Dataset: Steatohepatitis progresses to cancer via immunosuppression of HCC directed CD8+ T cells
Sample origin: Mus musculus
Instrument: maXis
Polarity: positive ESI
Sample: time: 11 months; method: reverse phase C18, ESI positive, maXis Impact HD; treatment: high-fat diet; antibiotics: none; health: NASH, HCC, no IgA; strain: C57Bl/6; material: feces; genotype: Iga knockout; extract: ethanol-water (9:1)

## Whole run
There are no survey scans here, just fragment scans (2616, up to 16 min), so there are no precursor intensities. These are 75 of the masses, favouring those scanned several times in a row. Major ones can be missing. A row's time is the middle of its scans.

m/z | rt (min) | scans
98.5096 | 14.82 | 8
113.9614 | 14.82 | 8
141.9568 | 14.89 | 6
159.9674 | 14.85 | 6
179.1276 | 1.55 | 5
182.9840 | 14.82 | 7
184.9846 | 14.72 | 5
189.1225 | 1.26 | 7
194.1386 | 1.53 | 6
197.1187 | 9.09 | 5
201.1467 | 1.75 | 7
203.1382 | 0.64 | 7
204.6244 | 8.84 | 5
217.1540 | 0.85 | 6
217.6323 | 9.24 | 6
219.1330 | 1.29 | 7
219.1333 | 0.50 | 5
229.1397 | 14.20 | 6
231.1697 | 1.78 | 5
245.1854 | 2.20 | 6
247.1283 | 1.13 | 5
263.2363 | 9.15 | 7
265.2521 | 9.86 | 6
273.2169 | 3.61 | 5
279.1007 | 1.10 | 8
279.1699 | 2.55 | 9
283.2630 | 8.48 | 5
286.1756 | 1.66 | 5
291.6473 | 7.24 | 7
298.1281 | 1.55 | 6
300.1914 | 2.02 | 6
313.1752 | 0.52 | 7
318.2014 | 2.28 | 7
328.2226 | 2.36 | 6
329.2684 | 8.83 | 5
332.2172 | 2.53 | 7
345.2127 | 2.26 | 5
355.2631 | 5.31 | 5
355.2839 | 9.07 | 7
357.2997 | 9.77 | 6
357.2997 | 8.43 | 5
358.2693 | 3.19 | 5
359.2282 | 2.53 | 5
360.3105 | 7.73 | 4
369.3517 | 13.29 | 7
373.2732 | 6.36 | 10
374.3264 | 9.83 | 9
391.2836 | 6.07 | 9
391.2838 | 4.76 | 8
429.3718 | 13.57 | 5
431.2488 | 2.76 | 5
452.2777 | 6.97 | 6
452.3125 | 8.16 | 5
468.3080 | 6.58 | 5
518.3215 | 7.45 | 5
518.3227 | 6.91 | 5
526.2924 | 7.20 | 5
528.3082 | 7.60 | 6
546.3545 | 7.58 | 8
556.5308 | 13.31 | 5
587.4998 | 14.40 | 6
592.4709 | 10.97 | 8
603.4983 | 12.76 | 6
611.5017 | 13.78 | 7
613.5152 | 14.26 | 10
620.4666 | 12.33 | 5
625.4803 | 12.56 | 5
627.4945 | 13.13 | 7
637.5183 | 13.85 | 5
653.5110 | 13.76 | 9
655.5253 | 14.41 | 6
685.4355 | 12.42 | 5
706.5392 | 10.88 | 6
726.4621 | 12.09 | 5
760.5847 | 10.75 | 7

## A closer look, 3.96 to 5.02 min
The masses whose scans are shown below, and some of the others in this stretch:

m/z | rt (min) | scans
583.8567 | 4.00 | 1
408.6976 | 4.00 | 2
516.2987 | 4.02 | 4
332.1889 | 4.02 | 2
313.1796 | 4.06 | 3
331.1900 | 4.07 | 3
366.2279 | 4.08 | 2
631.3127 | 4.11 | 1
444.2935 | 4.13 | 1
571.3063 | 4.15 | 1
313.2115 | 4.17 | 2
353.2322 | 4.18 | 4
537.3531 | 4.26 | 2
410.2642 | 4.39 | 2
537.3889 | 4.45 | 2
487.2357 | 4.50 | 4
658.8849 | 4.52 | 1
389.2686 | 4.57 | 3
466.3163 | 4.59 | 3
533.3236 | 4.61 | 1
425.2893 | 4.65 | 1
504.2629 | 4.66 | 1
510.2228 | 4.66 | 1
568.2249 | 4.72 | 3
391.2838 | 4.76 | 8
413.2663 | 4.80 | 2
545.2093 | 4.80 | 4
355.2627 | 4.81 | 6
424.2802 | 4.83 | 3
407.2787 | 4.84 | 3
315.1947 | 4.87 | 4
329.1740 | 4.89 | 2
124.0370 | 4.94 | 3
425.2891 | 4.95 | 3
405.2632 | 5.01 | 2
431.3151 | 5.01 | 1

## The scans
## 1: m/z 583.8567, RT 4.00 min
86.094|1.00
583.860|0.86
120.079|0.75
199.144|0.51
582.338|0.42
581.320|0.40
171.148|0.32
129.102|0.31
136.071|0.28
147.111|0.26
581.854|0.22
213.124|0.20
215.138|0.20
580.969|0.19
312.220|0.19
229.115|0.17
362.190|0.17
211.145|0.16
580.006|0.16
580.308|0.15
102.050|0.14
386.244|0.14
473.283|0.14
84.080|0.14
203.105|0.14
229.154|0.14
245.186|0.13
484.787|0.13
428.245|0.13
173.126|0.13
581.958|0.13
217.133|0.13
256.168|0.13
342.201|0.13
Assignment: By mass alone: 129.102 C6H13N2O+, 120.079 C8H10N+, 84.080 C5H10N+. Commonly read as 120.079 (phenylalanine immonium), though other structures fit.

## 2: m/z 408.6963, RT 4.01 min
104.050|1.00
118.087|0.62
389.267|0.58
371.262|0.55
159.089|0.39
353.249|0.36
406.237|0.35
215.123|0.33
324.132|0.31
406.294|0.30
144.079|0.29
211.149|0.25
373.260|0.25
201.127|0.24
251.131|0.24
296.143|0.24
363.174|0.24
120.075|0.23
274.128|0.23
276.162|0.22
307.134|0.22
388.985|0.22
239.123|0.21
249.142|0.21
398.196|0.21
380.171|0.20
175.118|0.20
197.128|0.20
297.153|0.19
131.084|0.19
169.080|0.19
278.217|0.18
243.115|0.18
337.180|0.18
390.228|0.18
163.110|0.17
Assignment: By mass alone: 144.079 C10H10N+, 131.084 C10H11+.

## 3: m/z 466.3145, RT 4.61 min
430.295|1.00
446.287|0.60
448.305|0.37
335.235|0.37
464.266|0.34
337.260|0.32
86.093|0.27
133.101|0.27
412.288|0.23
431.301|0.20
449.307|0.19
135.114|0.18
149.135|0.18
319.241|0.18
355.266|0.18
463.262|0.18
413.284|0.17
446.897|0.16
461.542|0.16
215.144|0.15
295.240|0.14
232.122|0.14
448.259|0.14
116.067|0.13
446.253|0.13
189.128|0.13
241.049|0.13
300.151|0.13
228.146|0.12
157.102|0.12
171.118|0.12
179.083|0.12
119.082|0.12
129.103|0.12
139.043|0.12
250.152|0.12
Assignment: Best ion formula, uncertain: C26H44NO6+.

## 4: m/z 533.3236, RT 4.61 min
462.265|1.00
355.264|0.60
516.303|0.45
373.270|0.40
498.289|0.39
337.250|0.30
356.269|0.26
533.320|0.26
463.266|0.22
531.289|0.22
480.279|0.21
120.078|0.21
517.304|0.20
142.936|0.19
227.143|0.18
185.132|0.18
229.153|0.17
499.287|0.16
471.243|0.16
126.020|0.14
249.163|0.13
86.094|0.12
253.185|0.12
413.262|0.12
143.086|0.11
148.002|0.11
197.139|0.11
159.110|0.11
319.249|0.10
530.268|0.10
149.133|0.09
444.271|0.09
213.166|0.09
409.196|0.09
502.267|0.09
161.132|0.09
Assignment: [M+NH4]+ of C26H45NO7S; a weak lead is Taurocholic acid, CC(CCC(=O)NCCS(=O)(=O)O)C1CCC2C3C(O)CC4CC(O)CCC4(C)C3CC(O)C12C or something close to it. (p = 0.58).
Fragment ions:
- 533.320 = C26H49N2O7S+ (precursor)
- 462.265 = C26H40NO4S+
- 413.262 = C21H37N2O6+ (C5H12OS lost)
- 409.196 = C17H33N2O7S+ (C9H16 lost)
- 373.270 = C24H37O3+
- 355.264 = C21H39O2S+ (C5H10N2O5 lost)
- 249.163 = C19H21+
- 229.153 = C11H21N2O3+
- 213.166 = C13H25S+
- 185.132 = C14H17+
- 161.132 = C12H17+

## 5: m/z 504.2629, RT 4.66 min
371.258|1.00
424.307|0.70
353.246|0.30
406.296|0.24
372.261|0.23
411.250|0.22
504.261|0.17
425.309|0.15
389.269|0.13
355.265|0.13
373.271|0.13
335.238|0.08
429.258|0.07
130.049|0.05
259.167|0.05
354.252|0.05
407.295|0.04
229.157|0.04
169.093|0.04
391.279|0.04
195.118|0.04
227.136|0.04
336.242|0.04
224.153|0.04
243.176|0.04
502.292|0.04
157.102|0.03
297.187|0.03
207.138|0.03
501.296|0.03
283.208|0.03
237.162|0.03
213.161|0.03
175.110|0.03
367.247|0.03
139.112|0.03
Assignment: Best ion formula, uncertain: C24H42NO8S+. A better scan would help confirm this.

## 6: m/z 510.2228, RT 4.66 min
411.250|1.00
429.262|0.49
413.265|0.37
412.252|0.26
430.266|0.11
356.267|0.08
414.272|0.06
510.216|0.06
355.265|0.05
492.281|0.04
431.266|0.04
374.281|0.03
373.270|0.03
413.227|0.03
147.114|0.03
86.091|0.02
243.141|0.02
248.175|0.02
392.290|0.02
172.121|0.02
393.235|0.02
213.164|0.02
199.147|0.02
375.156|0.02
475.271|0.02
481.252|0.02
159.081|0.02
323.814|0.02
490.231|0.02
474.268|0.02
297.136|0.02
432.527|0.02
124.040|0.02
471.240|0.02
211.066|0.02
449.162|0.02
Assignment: Best ion formula, uncertain: C24H38NaO8S+. The selected precursor is its M+1 isotope peak.

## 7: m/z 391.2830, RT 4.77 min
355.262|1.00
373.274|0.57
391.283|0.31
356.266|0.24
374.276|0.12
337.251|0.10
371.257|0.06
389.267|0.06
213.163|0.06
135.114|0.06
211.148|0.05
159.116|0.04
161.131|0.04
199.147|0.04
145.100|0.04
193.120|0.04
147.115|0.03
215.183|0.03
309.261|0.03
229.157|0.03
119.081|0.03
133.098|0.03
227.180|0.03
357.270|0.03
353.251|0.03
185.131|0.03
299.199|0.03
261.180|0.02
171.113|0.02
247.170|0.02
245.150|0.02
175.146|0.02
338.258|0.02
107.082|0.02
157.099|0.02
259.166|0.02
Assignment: Composition C24H39O4+; not identified further. (p = 1.00).
Candidates, with the chance of each:
- 3beta-Hydroxy-11-oxo-5beta-cholan-24-oic Acid, CC(CCC(=O)O)C1CCC2C3CCC4CC(O)CCC4(C)C3C(=O)CC12C as [M+H]+ 0.06
- cholic acid, CC(CCC(=O)O)C1CCC2C3C(O)CC4CC(O)CCC4(C)C3CC(O)C12C as [M+H-H2O]+ 0.04
- 3a,7k-chenodeoxy-cholic-acid, CC(CCC(=O)O)C1CCC2C3C(=O)CC4CC(O)CCC4(C)C3CCC12C as [M+H]+ 0.04
- none of these 0.86
Fragment ions:
- 391.283 = C24H39O4+ (precursor)
- 355.262 = C24H35O2+ (2 H2O lost)
- 337.251 = C24H33O+ (3 H2O lost)
- 213.163 = C16H21+ (C8H18O4 lost)
- 211.148 = C16H19+
- 161.131 = C12H17+
- 159.116 = C12H15+

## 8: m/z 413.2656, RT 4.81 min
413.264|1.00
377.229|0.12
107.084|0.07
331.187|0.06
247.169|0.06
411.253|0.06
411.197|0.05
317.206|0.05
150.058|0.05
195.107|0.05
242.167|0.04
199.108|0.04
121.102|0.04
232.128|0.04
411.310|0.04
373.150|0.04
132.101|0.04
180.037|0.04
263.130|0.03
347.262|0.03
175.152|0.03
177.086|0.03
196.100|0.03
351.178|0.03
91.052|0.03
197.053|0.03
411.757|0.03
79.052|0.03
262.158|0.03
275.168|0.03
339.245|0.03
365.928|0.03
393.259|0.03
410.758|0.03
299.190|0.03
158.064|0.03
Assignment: Best ion formula, uncertain: C24H38NaO4+.

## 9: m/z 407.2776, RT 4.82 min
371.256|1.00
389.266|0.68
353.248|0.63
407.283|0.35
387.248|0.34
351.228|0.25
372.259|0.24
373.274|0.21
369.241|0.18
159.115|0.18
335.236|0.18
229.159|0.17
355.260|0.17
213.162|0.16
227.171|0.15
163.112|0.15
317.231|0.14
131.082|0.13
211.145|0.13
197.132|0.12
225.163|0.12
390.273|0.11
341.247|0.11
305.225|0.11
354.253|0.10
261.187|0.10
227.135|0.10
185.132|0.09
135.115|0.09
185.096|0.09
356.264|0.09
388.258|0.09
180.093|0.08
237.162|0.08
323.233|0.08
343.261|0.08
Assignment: C24H39O5+; most likely C24H38O5 as [M+H]+. No structure assigned.

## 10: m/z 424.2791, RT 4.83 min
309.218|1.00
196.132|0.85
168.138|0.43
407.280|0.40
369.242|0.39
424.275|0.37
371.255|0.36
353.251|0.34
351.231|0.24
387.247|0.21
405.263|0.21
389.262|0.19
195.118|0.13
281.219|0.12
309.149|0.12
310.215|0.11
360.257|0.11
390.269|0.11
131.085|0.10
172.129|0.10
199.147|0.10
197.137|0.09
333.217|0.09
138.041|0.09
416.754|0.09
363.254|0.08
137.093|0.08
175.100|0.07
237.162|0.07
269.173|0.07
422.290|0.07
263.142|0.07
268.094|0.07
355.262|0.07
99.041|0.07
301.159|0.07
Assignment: C22H38N3O5+; most likely C22H37N3O5 as [M+H]+. No structure assigned. A better scan would help confirm this. (p = 0.76).
Fragment ions:
- 424.275 = C22H38N3O5+ (precursor)
- 387.247 = C22H33N3O3+•
- 371.255 = C22H33N3O2+•
- 310.215 = C21H28NO+
- 309.218 = C20H27N3+•
- 269.173 = C15H25O4+ (C7H13N3O lost)
- 263.142 = C19H19O+
- 199.147 = C15H19+
- 196.132 = C11H18NO2+
- 168.138 = C10H18NO+
- 131.085 = C10H11+

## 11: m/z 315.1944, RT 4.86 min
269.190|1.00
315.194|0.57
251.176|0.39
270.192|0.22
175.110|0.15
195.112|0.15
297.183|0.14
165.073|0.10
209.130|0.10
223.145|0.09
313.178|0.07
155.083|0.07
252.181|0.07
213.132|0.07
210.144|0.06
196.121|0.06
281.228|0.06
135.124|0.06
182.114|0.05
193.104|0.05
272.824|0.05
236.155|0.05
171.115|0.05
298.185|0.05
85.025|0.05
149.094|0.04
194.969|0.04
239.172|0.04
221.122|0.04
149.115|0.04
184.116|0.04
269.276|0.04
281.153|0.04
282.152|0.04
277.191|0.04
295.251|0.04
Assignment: Composition C20H27O3+; not identified further.

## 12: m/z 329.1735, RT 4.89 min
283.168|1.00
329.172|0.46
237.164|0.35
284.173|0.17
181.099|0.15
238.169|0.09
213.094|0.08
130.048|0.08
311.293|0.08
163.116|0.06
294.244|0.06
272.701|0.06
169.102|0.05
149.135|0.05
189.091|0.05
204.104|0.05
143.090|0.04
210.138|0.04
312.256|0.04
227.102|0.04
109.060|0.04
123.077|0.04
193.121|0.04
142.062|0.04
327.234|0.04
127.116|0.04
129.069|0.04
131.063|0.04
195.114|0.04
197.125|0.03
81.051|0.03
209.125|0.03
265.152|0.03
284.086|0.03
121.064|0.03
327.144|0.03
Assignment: C20H25O4+; most likely C20H24O4 as [M+H]+. No structure assigned. A better scan would help confirm this. (p = 0.73).
Fragment ions:
- 329.172 = C20H25O4+ (precursor)
- 283.168 = C19H23O2+ (CH2O2 lost)

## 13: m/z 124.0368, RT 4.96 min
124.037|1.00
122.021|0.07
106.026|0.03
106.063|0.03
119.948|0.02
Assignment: C4H7NNaO2+; most likely C4H7NO2 as [M+Na]+. No structure assigned.

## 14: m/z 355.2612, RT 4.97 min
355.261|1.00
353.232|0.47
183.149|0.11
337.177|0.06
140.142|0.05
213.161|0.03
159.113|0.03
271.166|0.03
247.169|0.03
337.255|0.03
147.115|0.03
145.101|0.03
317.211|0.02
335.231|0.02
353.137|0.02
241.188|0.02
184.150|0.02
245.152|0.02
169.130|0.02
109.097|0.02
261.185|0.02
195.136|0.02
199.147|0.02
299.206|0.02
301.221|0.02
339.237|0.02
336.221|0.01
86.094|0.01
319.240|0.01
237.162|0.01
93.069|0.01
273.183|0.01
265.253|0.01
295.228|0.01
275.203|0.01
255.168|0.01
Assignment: Composition C24H35O2+; not identified further. A better scan would help confirm this.

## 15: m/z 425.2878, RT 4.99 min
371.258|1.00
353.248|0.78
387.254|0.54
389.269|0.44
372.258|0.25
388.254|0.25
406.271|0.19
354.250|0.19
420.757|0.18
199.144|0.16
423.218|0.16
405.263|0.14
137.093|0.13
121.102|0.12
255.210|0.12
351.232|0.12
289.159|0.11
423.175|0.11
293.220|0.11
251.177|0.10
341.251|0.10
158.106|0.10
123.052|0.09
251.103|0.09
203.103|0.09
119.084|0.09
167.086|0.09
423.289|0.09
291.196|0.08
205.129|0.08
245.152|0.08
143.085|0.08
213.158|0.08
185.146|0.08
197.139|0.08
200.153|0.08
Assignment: Best ion formula, uncertain: C24H41O6+.

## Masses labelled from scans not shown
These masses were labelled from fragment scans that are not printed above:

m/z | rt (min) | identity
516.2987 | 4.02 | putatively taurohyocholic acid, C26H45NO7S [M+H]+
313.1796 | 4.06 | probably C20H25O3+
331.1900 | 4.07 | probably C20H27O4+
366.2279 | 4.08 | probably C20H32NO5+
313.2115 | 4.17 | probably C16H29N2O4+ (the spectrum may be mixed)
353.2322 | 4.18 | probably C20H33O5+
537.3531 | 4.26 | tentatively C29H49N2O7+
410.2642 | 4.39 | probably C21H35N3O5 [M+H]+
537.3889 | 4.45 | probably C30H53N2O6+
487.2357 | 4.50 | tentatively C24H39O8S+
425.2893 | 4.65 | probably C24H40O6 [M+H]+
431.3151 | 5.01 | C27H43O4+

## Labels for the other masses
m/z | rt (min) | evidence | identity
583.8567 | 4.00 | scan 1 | unlabelled
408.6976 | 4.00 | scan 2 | unlabelled
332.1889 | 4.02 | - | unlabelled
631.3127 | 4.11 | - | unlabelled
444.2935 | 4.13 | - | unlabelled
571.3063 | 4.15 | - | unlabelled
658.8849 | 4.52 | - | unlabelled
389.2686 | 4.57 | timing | probably [M+H-2H2O]+ of the molecule that gives 425.2893 (C24H40O6)
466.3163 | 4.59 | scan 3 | tentatively C26H44NO6+
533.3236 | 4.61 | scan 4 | tentatively Taurocholic acid or an isomer, C26H45NO7S [M+NH4]+
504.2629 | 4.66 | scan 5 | tentatively C24H42NO8S+
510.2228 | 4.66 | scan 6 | perhaps an isotope peak of C24H38NaO8S+
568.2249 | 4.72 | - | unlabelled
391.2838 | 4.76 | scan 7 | C24H39O4+
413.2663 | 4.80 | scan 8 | tentatively C24H38NaO4+
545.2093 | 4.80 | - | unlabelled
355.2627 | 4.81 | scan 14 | probably C24H35O2+
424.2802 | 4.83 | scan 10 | probably C22H37N3O5 [M+H]+
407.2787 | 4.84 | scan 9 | probably C24H38O5 [M+H]+
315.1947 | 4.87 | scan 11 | probably C20H27O3+
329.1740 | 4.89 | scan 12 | probably C20H24O4 [M+H]+
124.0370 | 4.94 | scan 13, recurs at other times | probably C4H7NO2 [M+Na]+ (perhaps background, or a peak's tail)
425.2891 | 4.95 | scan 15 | tentatively C24H41O6+
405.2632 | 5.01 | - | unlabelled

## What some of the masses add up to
- At 4.65 min, 2 masses probably come from one molecule, C24H40O6: 425.2893 [M+H]+ and 389.2686 [M+H-2H2O]+.